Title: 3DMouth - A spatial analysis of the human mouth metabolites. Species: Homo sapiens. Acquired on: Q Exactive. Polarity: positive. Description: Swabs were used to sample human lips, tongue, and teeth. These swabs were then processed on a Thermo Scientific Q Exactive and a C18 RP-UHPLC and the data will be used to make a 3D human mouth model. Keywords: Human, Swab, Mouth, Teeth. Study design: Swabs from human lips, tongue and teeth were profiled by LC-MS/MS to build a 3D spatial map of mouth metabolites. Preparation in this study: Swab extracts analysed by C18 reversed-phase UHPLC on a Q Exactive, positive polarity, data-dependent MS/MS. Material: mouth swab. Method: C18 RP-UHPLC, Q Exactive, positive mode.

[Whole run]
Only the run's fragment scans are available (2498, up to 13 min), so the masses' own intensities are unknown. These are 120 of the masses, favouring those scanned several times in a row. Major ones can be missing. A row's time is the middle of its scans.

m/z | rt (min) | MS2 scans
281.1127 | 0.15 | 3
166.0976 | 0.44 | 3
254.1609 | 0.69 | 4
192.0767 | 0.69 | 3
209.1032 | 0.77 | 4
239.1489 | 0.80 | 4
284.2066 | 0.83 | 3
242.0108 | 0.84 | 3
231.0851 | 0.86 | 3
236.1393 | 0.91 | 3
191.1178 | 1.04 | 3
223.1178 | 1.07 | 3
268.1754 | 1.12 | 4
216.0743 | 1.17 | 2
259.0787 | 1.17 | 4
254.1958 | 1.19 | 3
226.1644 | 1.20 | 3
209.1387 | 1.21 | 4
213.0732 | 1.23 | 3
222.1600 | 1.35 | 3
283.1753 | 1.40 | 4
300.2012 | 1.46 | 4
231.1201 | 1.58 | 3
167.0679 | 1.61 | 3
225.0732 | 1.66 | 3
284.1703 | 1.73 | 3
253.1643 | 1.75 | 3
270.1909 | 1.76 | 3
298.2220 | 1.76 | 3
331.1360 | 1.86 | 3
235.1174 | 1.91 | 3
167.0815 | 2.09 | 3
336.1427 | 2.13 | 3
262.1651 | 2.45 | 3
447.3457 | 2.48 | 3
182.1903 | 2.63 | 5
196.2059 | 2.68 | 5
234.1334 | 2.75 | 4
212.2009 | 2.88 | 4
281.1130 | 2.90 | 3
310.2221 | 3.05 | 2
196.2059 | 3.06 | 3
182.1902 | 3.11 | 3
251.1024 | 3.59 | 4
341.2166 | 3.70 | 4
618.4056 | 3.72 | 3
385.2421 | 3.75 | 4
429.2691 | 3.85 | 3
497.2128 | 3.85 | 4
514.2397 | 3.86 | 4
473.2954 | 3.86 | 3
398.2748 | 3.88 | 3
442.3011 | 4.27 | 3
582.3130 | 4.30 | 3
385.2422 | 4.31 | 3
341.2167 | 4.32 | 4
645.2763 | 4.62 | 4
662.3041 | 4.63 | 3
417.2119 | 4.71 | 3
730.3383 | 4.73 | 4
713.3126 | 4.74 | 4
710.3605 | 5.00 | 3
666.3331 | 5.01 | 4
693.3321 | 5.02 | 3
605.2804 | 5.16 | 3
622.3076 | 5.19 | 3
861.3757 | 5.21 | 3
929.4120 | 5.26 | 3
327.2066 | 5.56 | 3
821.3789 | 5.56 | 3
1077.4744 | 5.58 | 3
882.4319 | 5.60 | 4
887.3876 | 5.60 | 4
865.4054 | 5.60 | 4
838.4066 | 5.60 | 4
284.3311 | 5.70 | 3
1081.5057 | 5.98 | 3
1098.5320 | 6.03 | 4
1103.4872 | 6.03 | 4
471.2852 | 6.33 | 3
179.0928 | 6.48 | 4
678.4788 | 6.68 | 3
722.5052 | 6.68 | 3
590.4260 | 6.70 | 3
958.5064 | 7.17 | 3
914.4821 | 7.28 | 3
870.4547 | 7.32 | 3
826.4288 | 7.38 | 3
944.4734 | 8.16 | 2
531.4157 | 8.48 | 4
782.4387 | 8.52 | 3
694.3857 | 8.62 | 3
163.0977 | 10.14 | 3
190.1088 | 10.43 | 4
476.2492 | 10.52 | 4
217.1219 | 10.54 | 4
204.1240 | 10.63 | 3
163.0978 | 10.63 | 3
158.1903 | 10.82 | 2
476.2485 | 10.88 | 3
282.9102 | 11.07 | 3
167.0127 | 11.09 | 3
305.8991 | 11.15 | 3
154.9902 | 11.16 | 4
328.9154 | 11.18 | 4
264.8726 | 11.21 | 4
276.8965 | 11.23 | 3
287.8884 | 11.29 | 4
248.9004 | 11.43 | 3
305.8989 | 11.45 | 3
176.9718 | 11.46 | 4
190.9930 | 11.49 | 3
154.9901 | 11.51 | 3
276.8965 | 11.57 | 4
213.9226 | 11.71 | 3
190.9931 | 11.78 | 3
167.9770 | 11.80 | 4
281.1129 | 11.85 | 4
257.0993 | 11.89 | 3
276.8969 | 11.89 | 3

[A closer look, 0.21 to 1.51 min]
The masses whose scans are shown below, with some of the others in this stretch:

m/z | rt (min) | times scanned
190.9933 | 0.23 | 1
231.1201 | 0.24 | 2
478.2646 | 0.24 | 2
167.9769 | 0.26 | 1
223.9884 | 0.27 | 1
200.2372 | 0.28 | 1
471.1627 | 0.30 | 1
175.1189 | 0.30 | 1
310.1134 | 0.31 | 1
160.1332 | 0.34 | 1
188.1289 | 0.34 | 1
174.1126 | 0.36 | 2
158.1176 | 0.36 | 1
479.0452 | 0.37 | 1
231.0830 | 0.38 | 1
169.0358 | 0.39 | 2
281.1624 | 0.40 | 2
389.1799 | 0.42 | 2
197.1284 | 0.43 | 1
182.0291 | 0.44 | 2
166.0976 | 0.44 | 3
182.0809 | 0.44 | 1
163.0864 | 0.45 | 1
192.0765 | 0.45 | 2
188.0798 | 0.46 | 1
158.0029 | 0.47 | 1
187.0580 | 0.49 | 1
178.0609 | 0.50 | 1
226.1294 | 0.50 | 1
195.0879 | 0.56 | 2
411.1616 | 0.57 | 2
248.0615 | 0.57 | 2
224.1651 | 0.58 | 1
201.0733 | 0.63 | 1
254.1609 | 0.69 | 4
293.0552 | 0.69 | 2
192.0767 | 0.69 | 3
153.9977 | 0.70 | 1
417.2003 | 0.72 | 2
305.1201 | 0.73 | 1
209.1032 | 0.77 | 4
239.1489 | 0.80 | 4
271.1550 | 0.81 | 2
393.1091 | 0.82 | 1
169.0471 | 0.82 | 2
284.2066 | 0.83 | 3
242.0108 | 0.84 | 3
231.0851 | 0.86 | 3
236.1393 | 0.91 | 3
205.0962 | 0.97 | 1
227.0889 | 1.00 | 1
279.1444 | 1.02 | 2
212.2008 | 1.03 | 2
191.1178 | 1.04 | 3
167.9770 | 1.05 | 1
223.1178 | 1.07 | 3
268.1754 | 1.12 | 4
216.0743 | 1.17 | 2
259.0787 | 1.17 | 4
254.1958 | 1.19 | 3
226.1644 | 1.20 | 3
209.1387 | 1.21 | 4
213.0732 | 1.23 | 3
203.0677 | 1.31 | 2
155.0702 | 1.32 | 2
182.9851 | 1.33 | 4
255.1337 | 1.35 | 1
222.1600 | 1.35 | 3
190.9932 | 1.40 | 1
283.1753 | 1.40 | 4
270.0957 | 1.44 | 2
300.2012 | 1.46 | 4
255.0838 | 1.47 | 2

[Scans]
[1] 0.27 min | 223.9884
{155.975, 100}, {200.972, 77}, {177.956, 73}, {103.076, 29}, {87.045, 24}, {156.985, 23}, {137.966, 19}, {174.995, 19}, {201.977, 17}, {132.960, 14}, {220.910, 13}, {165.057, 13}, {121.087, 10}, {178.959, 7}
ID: Likely inorganic or metal-containing ion.

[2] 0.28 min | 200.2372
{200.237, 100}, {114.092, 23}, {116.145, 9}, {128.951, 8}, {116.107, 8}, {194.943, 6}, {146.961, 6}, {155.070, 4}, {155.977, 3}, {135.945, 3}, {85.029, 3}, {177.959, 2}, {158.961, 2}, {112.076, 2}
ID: Best ion formula, uncertain: C13H30N+.

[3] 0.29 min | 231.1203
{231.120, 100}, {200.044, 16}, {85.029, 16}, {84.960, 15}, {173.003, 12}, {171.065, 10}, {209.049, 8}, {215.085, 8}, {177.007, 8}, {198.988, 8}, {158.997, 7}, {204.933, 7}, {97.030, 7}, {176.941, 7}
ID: Best ion formula, uncertain: C9H20NaO5+. This scan alone may not settle the call.

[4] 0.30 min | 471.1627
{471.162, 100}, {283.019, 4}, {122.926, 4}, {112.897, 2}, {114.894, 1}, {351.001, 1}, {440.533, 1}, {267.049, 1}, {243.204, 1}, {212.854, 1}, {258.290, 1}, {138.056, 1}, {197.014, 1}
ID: The ion is C20H32KO10+. This ion alone may not settle the call.

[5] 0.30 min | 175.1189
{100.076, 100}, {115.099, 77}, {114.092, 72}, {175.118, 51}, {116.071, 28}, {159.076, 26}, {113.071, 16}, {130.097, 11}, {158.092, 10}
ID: Tentatively Arginine, NC(N)=NCCCC(N)C(=O)O (C6H14N4O2, [M+H]+).

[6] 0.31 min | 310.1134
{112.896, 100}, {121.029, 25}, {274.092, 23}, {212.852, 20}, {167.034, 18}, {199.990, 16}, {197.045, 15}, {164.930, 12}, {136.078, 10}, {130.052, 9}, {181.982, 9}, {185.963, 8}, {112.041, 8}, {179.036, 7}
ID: Likely formula C11H19NO9 ([M+H]+, ion C11H20NO9+). Some main peaks are unassigned, so the spectrum may be mixed.

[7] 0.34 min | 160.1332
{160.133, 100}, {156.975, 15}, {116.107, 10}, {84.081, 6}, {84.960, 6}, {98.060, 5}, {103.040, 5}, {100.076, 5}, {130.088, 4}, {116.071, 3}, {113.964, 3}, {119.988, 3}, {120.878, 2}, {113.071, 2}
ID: The ion is C8H18NO2+.

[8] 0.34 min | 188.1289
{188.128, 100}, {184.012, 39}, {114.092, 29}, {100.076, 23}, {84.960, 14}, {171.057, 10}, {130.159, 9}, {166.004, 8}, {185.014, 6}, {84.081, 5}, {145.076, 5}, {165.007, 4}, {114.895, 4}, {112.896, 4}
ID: Best ion formula, uncertain: C9H18NO3+.

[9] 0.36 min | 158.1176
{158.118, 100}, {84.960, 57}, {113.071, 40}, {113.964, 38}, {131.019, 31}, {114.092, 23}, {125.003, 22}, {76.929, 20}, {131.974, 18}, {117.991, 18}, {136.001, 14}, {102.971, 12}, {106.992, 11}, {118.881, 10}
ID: Best ion formula, uncertain: C8H16NO2+. Some main peaks are unassigned, so the spectrum may be mixed.

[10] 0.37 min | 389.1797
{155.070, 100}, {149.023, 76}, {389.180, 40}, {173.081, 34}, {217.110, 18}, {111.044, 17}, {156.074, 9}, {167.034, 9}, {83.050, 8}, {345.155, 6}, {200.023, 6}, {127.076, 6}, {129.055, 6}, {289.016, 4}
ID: Tentatively 1,4,7,14,17-pentaoxacyclotricosane-8,13,18,23-tetrone, O=C1CCCCC(=O)OCCOC(=O)CCCCC(=O)OCCOCCO1 (C18H28O9, [M+H]+).
Possible structures for C18H28O9 [M+H]+ (probability):
  64% 1,4,7,14,17-pentaoxacyclotricosane-8,13,18,23-tetrone, O=C1CCCCC(=O)OCCOC(=O)CCCCC(=O)OCCOCCO1
  36% other
Annotated peaks:
  83.050 C5H7O+
  111.044 C6H7O2+
  127.076 C7H11O2+
  129.055 C6H9O3+
  149.023 C8H5O3+
  167.034 C8H7O4+
  173.081 C8H13O4+
  345.155 C16H25O8+ (loss of C2H4O)
  389.180 C18H29O9+ (precursor)

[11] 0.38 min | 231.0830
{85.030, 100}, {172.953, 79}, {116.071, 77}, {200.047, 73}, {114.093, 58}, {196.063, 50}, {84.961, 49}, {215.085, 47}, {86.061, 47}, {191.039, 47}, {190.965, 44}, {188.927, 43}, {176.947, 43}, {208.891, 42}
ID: Small ions: 114.093 C6H12NO+, 85.030 C4H5O2+. Formula: undetermined. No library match.

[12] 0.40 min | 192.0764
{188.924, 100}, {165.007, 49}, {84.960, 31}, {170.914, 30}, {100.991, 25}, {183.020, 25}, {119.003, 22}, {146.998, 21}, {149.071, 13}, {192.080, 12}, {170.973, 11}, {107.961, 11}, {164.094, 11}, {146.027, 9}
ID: The ion is C9H10N3O2+. This scan alone may not settle the call. Some main peaks are unassigned, so the spectrum may be mixed.

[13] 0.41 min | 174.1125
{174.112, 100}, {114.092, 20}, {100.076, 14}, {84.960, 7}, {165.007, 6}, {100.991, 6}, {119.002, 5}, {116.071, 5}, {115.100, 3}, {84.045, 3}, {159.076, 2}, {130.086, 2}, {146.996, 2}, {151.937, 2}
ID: Likely formula C8H15NO3 ([M+H]+, ion C8H16NO3+).
Annotated peaks:
  84.045 C4H6NO+ (loss of C4H10O2)
  100.076 C5H10NO+ (loss of C3H6O2)
  114.092 C6H12NO+ (loss of C2H4O2)
  116.071 C5H10NO2+ (loss of C3H6O)
  130.086 C6H12NO2+ (loss of C2H4O)
  174.112 C8H16NO3+ (precursor)

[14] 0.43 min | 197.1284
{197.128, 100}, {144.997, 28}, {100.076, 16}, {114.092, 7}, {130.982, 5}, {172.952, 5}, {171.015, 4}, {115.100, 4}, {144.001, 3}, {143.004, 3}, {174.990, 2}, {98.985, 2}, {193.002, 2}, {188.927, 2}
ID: The ion is C10H17N2O2+. This scan alone may not settle the call.

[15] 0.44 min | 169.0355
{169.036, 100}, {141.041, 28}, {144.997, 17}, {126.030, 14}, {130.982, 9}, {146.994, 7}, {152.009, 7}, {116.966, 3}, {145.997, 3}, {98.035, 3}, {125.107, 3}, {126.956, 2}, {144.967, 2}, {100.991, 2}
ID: Tentatively Uric acid, O=c1[nH]c(=O)c2[nH]c(O)nc2[nH]1 or a related isomer (C5H4N4O3, [M+H]+).
Possible structures for C5H4N4O3 [M+H]+ (probability):
  48% Uric acid, O=c1[nH]c(=O)c2[nH]c(O)nc2[nH]1
  3% 2,4-dihydro-1H-pyrazolo[4,3-d]pyrimidine-3,5,7-trione, O=c1[nH]c(=O)c2[nH][nH]c(=O)c2[nH]1
  49% other
Annotated peaks:
  98.035 C3H4N3O+ (loss of C2HNO2)
  126.030 C4H4N3O2+ (loss of HNCO)
  141.041 C4H5N4O2+ (loss of CO)
  169.036 C5H5N4O3+ (precursor)

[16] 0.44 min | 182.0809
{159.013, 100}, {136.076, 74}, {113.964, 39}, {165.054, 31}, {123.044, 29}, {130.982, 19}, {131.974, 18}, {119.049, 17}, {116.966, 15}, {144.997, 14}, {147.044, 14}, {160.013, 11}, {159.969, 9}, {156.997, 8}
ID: The ion is C9H12NO3+. This scan alone may not settle the call. Some main peaks are unassigned, so the spectrum may be mixed.

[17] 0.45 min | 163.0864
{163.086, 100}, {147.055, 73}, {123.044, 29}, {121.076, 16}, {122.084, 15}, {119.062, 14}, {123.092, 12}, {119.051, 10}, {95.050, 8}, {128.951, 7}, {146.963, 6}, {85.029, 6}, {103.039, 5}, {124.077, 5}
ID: Likely formula C9H10N2O ([M+H]+, ion C9H11N2O+).
Annotated peaks:
  95.050 C6H7O+ (loss of C3H4N2)
  119.051 C8H7O+ (loss of CH4N2)
  119.062 C7H7N2+ (loss of C2H4O)
  121.076 C7H9N2+ (loss of C2H2O)
  124.077 C7H10NO+ (loss of C2HN)
  147.055 C8H7N2O+ (loss of CH4)
  163.086 C9H11N2O+ (precursor)

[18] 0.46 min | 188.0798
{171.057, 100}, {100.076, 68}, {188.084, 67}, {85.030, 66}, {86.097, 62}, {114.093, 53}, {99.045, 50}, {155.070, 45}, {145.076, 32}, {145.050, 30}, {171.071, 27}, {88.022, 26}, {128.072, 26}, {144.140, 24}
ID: Small ions: 128.072 C6H10NO2+, 114.093 C6H12NO+. Formula: undetermined. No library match.

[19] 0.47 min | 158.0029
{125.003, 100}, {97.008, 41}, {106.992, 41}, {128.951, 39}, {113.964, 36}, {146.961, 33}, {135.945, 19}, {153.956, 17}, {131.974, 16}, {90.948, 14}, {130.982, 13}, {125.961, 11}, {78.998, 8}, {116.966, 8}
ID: Likely inorganic or metal-containing ion. This scan alone may not settle the call.

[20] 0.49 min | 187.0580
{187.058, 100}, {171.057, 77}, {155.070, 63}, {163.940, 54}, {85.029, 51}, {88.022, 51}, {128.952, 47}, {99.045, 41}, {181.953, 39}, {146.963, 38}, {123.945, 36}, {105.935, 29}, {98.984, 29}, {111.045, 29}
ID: Formula: undetermined. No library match.

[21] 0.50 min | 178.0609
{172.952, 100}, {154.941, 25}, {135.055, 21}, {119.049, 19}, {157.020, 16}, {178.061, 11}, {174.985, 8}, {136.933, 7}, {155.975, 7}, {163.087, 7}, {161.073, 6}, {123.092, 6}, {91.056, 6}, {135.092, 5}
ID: Likely formula C8H7N3O2 ([M+H]+, ion C8H8N3O2+). Some main peaks are unassigned, so the spectrum may be mixed.

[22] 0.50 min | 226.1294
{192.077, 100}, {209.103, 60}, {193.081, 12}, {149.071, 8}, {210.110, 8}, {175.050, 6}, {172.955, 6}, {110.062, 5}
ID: Best ion formula, uncertain: C9H16N5O2+. Some main peaks are unassigned, so the spectrum may be mixed.

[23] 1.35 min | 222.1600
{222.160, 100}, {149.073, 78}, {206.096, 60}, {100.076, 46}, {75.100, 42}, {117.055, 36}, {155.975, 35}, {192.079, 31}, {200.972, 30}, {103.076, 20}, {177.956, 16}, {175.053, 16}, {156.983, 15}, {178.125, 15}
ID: Likely formula C12H19N3O ([M+H]+, ion C12H20N3O+). Some main peaks are unassigned, so the spectrum may be mixed.

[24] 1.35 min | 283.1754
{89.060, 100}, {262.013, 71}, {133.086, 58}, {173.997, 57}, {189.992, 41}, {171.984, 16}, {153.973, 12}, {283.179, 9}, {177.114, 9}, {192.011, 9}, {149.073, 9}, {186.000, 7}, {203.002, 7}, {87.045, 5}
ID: Tentatively Hexaethylene glycol, OCCOCCOCCOCCOCCOCCO (C12H26O7, [M+H]+). Some main peaks are unassigned, so the spectrum may be mixed.

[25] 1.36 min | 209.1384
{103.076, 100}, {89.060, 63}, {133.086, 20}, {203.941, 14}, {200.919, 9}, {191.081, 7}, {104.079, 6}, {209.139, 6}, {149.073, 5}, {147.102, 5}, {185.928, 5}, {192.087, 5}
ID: [M+H]+ of C9H20O5, probably COCCOCCOCCOCCO. Class: Organooxygen compounds.
Possible structures for C9H20O5 [M+H]+ (probability):
  73% COCCOCCOCCOCCO
  27% other
Annotated peaks:
  89.060 C4H9O2+
  103.076 C5H11O2+
  147.102 C7H15O3+ (loss of C2H6O2)
  209.139 C9H21O5+ (precursor)

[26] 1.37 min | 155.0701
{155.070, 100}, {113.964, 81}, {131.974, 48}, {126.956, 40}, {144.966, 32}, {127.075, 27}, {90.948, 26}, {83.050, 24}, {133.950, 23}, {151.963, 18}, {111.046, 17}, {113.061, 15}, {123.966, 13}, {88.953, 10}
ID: Likely inorganic or metal-containing ion. Possibly formed in the source.

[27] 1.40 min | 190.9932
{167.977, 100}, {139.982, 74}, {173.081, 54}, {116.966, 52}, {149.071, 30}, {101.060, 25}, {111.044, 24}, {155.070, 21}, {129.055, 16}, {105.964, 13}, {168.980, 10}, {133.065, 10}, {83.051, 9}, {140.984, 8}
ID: Likely inorganic or metal-containing ion. This scan alone may not settle the call.

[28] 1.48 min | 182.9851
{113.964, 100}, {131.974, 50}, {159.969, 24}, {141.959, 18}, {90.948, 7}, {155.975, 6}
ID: Likely inorganic or metal-containing ion.

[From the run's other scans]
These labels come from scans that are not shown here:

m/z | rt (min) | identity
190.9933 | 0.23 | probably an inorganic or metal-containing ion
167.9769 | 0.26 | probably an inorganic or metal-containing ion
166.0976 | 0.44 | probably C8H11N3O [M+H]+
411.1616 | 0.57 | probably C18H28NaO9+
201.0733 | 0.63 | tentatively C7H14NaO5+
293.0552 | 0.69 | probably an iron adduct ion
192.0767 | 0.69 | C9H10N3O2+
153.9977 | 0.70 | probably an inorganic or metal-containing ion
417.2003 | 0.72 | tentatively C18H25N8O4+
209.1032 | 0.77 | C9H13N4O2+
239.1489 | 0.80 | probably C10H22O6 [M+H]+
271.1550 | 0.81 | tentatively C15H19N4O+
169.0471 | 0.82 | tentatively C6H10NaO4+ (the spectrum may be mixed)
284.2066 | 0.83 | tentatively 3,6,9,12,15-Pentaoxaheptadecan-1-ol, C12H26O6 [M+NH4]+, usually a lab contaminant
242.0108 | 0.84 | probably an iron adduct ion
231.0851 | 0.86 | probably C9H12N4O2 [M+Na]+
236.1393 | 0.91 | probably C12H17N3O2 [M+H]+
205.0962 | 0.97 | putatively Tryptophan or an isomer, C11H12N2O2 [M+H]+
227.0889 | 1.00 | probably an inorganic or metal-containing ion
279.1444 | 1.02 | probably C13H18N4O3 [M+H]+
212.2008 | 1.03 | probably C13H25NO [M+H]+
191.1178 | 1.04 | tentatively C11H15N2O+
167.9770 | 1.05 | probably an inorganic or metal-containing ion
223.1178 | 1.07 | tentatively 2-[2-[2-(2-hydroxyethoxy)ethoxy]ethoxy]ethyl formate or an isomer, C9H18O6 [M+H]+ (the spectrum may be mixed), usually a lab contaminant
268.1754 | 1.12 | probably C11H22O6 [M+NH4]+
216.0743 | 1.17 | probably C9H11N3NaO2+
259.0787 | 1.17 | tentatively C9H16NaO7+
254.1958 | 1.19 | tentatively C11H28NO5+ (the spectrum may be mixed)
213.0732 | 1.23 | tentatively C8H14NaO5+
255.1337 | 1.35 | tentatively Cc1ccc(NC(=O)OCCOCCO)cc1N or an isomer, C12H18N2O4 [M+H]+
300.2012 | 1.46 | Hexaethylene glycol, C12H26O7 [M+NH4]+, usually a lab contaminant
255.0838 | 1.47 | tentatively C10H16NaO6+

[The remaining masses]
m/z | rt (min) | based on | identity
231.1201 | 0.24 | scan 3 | tentatively C9H20NaO5+
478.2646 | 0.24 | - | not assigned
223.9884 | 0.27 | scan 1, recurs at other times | probably an inorganic or metal-containing ion (perhaps background, or a peak's tail)
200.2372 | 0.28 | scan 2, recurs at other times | tentatively C13H30N+ (perhaps background, or a peak's tail)
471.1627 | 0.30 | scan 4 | probably C20H32KO10+
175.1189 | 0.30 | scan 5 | tentatively Arginine, C6H14N4O2 [M+H]+
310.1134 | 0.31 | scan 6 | probably C11H19NO9 [M+H]+ (the spectrum may be mixed)
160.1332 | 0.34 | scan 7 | probably C8H18NO2+
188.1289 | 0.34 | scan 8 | tentatively C9H18NO3+
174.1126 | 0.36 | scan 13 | probably C8H15NO3 [M+H]+
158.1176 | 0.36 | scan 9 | tentatively C8H16NO2+ (the spectrum may be mixed)
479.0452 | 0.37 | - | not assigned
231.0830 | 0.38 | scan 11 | not assigned
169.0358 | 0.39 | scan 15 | tentatively Uric acid or an isomer, C5H4N4O3 [M+H]+
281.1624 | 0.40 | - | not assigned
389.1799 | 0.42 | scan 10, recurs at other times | tentatively 1,4,7,14,17-pentaoxacyclotricosane-8,13,18,23-tetrone, C18H28O9 [M+H]+, usually a lab contaminant (perhaps background, or a peak's tail)
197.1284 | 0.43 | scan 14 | probably C10H17N2O2+
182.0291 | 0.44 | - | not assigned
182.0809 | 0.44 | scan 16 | probably C9H12NO3+ (the spectrum may be mixed)
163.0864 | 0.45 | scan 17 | probably C9H10N2O [M+H]+
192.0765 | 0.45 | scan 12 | probably C9H10N3O2+ (the spectrum may be mixed)
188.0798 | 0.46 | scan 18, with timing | probably [M+Na]+ of the molecule that gives 166.0976 (C8H11N3O)
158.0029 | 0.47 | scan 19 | probably an inorganic or metal-containing ion
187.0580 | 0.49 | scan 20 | not assigned
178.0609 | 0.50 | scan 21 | probably C8H7N3O2 [M+H]+ (the spectrum may be mixed)
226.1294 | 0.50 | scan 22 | tentatively C9H16N5O2+ (the spectrum may be mixed)
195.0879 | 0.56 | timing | probably [M+NH4]+ of the molecule that gives 178.0609 (C8H7N3O2)
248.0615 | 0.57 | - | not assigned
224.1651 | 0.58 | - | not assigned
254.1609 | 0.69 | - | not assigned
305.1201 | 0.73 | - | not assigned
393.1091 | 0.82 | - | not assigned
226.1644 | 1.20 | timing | probably [M+NH4]+ of the molecule that gives 209.1387 (likely COCCOCCOCCOCCO), usually a lab contaminant
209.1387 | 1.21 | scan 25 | likely COCCOCCOCCOCCO, C9H20O5 [M+H]+, usually a lab contaminant
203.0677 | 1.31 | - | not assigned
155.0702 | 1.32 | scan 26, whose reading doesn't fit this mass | not assigned
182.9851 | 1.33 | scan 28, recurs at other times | probably an inorganic or metal-containing ion (perhaps background, or a peak's tail)
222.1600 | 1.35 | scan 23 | probably C12H19N3O [M+H]+ (the spectrum may be mixed)
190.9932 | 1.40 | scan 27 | probably an inorganic or metal-containing ion
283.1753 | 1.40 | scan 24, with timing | probably [M+H]+ of the molecule that gives 300.2012 (Hexaethylene glycol), usually a lab contaminant
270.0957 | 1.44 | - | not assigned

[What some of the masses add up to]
- At 0.44 min, 2 masses probably come from one molecule, C8H11N3O: 166.0976 [M+H]+ and 188.0798 [M+Na]+.
- At 0.50 min, 2 masses probably come from one molecule, C8H7N3O2: 178.0609 [M+H]+ and 195.0879 [M+NH4]+.
- At 1.21 min, 2 masses probably come from one molecule, likely COCCOCCOCCOCCO (C9H20O5), usually a lab contaminant: 209.1387 [M+H]+ and 226.1644 [M+NH4]+.
- At 1.46 min, 2 masses probably come from one molecule, Hexaethylene glycol (C12H26O7), usually a lab contaminant: 300.2012 [M+NH4]+ and 283.1753 [M+H]+.